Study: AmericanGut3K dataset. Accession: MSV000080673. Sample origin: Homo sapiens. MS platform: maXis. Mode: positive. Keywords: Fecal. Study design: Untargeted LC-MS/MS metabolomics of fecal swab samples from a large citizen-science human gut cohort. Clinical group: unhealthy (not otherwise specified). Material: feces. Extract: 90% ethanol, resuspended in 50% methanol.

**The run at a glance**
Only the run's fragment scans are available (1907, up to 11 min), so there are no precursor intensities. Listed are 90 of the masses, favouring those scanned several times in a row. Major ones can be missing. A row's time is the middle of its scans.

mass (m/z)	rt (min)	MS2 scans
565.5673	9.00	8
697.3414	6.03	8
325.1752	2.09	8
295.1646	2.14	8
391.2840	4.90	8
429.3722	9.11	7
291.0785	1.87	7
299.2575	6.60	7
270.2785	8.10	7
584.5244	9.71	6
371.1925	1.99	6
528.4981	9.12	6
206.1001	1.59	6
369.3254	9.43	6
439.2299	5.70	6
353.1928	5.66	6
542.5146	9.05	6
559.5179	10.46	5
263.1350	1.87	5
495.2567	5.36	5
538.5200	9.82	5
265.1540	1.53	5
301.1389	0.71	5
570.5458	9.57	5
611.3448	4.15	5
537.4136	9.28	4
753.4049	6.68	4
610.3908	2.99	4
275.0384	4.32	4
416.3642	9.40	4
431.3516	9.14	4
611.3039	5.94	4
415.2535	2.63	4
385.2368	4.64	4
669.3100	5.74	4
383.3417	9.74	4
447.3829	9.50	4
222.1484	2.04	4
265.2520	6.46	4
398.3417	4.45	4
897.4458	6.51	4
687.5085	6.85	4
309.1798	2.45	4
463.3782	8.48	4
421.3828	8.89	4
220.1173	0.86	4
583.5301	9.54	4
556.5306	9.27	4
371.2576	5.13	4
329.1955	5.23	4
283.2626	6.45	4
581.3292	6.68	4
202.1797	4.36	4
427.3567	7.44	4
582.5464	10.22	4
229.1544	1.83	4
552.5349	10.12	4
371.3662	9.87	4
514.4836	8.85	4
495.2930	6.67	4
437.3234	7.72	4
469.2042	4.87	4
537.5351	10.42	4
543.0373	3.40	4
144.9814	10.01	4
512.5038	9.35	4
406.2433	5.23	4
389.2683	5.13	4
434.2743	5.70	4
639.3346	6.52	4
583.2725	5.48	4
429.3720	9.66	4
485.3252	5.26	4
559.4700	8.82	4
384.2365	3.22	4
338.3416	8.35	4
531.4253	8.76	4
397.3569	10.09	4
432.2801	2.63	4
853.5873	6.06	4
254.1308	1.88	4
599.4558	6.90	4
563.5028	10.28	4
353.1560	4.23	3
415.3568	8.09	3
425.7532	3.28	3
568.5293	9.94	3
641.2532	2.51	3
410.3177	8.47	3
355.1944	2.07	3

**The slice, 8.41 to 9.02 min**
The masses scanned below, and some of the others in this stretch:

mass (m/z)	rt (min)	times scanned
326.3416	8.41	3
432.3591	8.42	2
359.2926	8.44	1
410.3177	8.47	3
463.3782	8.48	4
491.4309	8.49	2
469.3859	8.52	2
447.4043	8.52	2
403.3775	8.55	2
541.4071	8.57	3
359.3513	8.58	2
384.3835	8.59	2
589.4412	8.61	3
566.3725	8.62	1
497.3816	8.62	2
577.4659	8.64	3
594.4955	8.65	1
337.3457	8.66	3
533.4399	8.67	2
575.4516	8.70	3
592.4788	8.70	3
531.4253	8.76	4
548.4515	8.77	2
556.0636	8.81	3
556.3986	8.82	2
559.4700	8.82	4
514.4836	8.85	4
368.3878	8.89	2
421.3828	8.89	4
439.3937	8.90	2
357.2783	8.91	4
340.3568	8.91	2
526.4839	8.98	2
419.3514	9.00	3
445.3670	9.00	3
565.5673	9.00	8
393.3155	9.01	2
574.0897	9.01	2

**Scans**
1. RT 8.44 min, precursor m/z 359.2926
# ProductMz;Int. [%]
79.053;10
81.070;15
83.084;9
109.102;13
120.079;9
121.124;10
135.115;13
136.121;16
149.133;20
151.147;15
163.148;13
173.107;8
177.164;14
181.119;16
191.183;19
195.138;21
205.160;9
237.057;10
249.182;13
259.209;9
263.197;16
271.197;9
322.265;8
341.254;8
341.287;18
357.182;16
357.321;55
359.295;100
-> By mass alone: 163.148 C12H19+, 149.133 C11H17+, 109.102 C8H13+, 81.070 C6H9+.

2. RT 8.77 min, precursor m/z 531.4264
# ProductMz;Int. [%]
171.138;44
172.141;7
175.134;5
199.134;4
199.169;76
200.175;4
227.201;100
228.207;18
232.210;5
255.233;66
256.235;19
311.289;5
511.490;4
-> Tentative composition C30H59O7+. Confidence 0.59.
Ranked candidates for C30H58O7 [M+H]+:
- CCCCCCCCCCCC(=O)OCCOCCOCCOCCOC(=O)CCCCCCCCC: 48%
- not listed: 52%
Peaks:
- 255.233 C16H31O2+
- 227.201 C14H27O2+
- 199.169 C12H23O2+
- 199.134 C11H19O3+
- 171.138 C10H19O2+

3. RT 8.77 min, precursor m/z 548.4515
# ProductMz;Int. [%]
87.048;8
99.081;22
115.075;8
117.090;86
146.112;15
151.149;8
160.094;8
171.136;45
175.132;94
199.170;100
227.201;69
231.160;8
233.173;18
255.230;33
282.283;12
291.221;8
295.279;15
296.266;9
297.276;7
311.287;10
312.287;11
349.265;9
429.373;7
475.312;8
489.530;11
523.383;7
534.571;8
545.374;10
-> Tentative composition C30H62NO7+. A better scan would help confirm this. Confidence 0.81.
Peaks:
- 429.373 C29H49O2+
- 312.287 C19H38NO2+
- 255.230 C16H31O2+
- 233.173 C12H25O4+
- 231.160 C12H23O4+
- 227.201 C14H27O2+
- 199.170 C12H23O2+
- 175.132 C9H19O3+
- 115.075 C6H11O2+
- 99.081 C6H11O+

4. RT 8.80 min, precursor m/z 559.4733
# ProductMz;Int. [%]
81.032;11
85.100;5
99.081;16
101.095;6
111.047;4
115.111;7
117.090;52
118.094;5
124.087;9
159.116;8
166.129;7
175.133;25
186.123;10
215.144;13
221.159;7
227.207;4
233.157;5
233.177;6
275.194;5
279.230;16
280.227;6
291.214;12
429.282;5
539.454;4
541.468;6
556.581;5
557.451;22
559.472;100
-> Tentative composition C36H63O4+. Confidence 0.58.
Peaks:
- 559.472 C36H63O4+ precursor
- 279.230 C18H31O2+
- 215.144 C15H19O+
- 175.133 C9H19O3+
- 159.116 C12H15+
- 117.090 C6H13O2+
- 115.111 C7H15O+
- 101.095 C6H13O+
- 99.081 C6H11O+

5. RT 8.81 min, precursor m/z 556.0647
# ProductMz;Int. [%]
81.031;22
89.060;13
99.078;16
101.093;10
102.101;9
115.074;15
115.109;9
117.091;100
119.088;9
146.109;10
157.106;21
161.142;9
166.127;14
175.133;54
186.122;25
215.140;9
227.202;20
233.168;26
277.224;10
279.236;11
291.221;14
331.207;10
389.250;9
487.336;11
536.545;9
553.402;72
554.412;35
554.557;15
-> By mass alone: 89.060 C4H9O2+.

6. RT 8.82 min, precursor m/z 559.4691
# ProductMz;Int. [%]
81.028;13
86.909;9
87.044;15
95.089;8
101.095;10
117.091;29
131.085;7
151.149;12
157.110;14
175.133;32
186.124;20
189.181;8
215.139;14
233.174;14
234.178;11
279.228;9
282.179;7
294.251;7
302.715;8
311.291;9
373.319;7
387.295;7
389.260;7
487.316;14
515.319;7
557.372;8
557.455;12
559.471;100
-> Tentative composition C36H63O4+. A better scan would help confirm this.

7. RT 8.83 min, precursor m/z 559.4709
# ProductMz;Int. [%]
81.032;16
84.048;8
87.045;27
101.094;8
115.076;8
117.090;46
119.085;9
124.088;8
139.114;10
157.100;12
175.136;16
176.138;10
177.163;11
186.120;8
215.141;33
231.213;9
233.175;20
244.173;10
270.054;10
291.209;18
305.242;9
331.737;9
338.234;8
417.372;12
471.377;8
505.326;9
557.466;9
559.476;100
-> By mass alone: 119.085 C9H11+, 115.076 C6H11O2+.

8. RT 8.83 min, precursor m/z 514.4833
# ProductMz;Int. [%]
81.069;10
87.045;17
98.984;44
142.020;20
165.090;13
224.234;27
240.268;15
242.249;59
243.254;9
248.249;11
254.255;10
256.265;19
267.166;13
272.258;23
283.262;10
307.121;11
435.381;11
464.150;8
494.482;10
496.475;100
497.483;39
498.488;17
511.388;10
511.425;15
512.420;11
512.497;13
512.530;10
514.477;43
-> The ion is C31H64NO4+. A better scan would help confirm this.

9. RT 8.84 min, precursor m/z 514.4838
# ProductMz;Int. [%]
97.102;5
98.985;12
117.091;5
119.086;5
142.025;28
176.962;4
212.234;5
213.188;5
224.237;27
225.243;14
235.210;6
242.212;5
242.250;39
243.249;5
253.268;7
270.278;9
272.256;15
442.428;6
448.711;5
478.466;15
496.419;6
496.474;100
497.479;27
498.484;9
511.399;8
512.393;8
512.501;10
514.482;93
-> A weak lead: Cer 31:0;O3, C31H63NO4, [M+H]+. A better scan would help confirm this. Confidence 0.60.
Peaks:
- 514.482 C31H64NO4+ precursor
- 496.474 C31H62NO3+
- 272.256 C16H34NO2+
- 270.278 C17H36NO+
- 242.212 C14H28NO2+
- 224.237 C15H30N+
- 119.086 C9H11+
- 117.091 C6H13O2+
- 97.102 C7H13+

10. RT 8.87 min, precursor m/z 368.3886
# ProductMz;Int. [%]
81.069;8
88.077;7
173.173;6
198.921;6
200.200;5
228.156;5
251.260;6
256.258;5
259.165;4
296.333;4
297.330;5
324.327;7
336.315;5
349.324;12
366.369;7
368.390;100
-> Tentative composition C24H50NO+.

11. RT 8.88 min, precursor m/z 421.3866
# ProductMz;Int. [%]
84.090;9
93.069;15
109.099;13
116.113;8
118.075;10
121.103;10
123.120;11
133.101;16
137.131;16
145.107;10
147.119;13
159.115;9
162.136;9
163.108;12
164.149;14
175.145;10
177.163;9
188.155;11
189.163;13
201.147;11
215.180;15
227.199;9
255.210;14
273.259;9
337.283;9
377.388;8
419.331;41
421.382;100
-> By mass alone: 145.107 C5H13N4O+, 133.101 C10H13+, 93.069 C7H9+.

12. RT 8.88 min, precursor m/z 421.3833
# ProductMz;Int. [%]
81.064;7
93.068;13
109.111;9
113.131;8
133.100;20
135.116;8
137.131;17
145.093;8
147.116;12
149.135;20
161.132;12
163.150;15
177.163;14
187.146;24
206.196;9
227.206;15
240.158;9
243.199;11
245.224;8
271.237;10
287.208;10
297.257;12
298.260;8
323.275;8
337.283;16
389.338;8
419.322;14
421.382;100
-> Tentative composition C31H49+. A better scan would help confirm this.

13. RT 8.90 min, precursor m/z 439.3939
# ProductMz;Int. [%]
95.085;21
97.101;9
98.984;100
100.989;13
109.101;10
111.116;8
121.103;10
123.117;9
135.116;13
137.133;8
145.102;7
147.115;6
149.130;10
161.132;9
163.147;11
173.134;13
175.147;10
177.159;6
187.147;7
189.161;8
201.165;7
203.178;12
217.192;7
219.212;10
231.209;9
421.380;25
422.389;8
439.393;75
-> The ion is C31H51O+. A better scan would help confirm this.

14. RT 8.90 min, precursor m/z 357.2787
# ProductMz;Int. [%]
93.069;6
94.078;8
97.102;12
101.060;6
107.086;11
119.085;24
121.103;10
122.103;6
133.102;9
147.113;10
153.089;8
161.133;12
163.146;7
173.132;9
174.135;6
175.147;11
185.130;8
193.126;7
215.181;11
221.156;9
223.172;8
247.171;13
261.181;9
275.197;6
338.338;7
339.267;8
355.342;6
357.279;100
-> The ion is C24H37O2+.

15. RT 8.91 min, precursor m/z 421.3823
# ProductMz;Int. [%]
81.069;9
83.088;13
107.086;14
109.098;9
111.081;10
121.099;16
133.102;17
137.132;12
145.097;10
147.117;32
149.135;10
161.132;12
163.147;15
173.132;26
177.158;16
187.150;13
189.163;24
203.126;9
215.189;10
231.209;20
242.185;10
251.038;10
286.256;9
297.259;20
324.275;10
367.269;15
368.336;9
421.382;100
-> Tentative composition C31H49+.

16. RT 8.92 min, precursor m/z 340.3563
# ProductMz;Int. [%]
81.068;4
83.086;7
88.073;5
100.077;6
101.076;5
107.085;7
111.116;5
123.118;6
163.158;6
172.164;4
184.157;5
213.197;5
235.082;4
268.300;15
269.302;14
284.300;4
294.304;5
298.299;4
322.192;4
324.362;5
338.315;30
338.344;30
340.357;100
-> The ion is C22H46NO+. A better scan would help confirm this.

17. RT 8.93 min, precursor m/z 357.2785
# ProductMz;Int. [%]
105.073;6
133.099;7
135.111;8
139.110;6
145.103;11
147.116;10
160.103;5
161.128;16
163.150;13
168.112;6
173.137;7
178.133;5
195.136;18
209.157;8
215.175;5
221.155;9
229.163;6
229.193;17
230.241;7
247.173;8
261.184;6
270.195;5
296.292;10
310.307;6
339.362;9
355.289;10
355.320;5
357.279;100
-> [M+H-2H2O]+ of C24H40O4; a weak lead is Hyodeoxycholic acid, CC(CCC(=O)O)C1CCC2C3CC(O)C4CC(O)CCC4(C)C3CCC12C or something close to it.

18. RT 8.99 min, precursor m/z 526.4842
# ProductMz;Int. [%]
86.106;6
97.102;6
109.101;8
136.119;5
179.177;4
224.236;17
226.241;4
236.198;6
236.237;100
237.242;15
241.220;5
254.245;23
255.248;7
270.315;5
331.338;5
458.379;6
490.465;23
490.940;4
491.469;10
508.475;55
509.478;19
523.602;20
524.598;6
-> The ion is C32H64NO4+. A better scan would help confirm this. Confidence 0.97.
Peaks:
- 508.475 C32H62NO3+
- 270.315 C18H40N+
- 236.237 C16H30N+
- 224.236 C15H30N+
- 109.101 C8H13+

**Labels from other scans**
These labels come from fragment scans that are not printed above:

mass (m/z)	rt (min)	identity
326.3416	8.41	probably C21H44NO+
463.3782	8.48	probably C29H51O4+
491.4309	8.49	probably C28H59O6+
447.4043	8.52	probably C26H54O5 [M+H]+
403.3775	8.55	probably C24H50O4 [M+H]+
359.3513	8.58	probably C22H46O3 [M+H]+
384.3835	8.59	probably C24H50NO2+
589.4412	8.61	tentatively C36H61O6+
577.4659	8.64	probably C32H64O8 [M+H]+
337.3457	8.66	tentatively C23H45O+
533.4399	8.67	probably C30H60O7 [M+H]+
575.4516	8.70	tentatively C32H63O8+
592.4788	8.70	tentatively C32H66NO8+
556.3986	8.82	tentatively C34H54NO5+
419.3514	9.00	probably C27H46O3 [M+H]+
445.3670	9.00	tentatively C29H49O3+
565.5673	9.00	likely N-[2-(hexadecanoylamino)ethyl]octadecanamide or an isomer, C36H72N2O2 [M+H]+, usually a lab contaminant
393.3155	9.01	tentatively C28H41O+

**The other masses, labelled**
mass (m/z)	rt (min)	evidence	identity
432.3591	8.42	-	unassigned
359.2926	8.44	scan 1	unassigned
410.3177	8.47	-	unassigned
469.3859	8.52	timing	probably [M+Na]+ of the molecule that gives 447.4043 (C26H54O5)
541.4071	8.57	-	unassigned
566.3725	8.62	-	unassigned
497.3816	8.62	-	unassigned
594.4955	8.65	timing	probably [M+NH4]+ of the molecule that gives 577.4659 (C32H64O8)
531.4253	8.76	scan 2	tentatively C30H59O7+
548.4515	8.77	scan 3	tentatively C30H62NO7+
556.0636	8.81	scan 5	unassigned
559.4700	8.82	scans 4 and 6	tentatively C36H63O4+
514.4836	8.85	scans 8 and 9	tentatively Cer 31:0;O3, C31H63NO4 [M+H]+
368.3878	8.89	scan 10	tentatively C24H50NO+
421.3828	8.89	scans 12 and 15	tentatively C31H49+
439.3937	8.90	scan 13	probably C31H51O+
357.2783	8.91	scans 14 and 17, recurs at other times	tentatively Hyodeoxycholic acid or an isomer, C24H40O4 [M+H-2H2O]+ (perhaps background, or a peak's tail)
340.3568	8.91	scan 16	probably C22H46NO+
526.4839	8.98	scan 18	probably C32H64NO4+
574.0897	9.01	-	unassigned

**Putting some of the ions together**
- At 8.52 min, 2 masses probably come from one molecule, C26H54O5: 447.4043 [M+H]+ and 469.3859 [M+Na]+.
- At 8.64 min, 2 masses probably come from one molecule, C32H64O8: 577.4659 [M+H]+ and 594.4955 [M+NH4]+.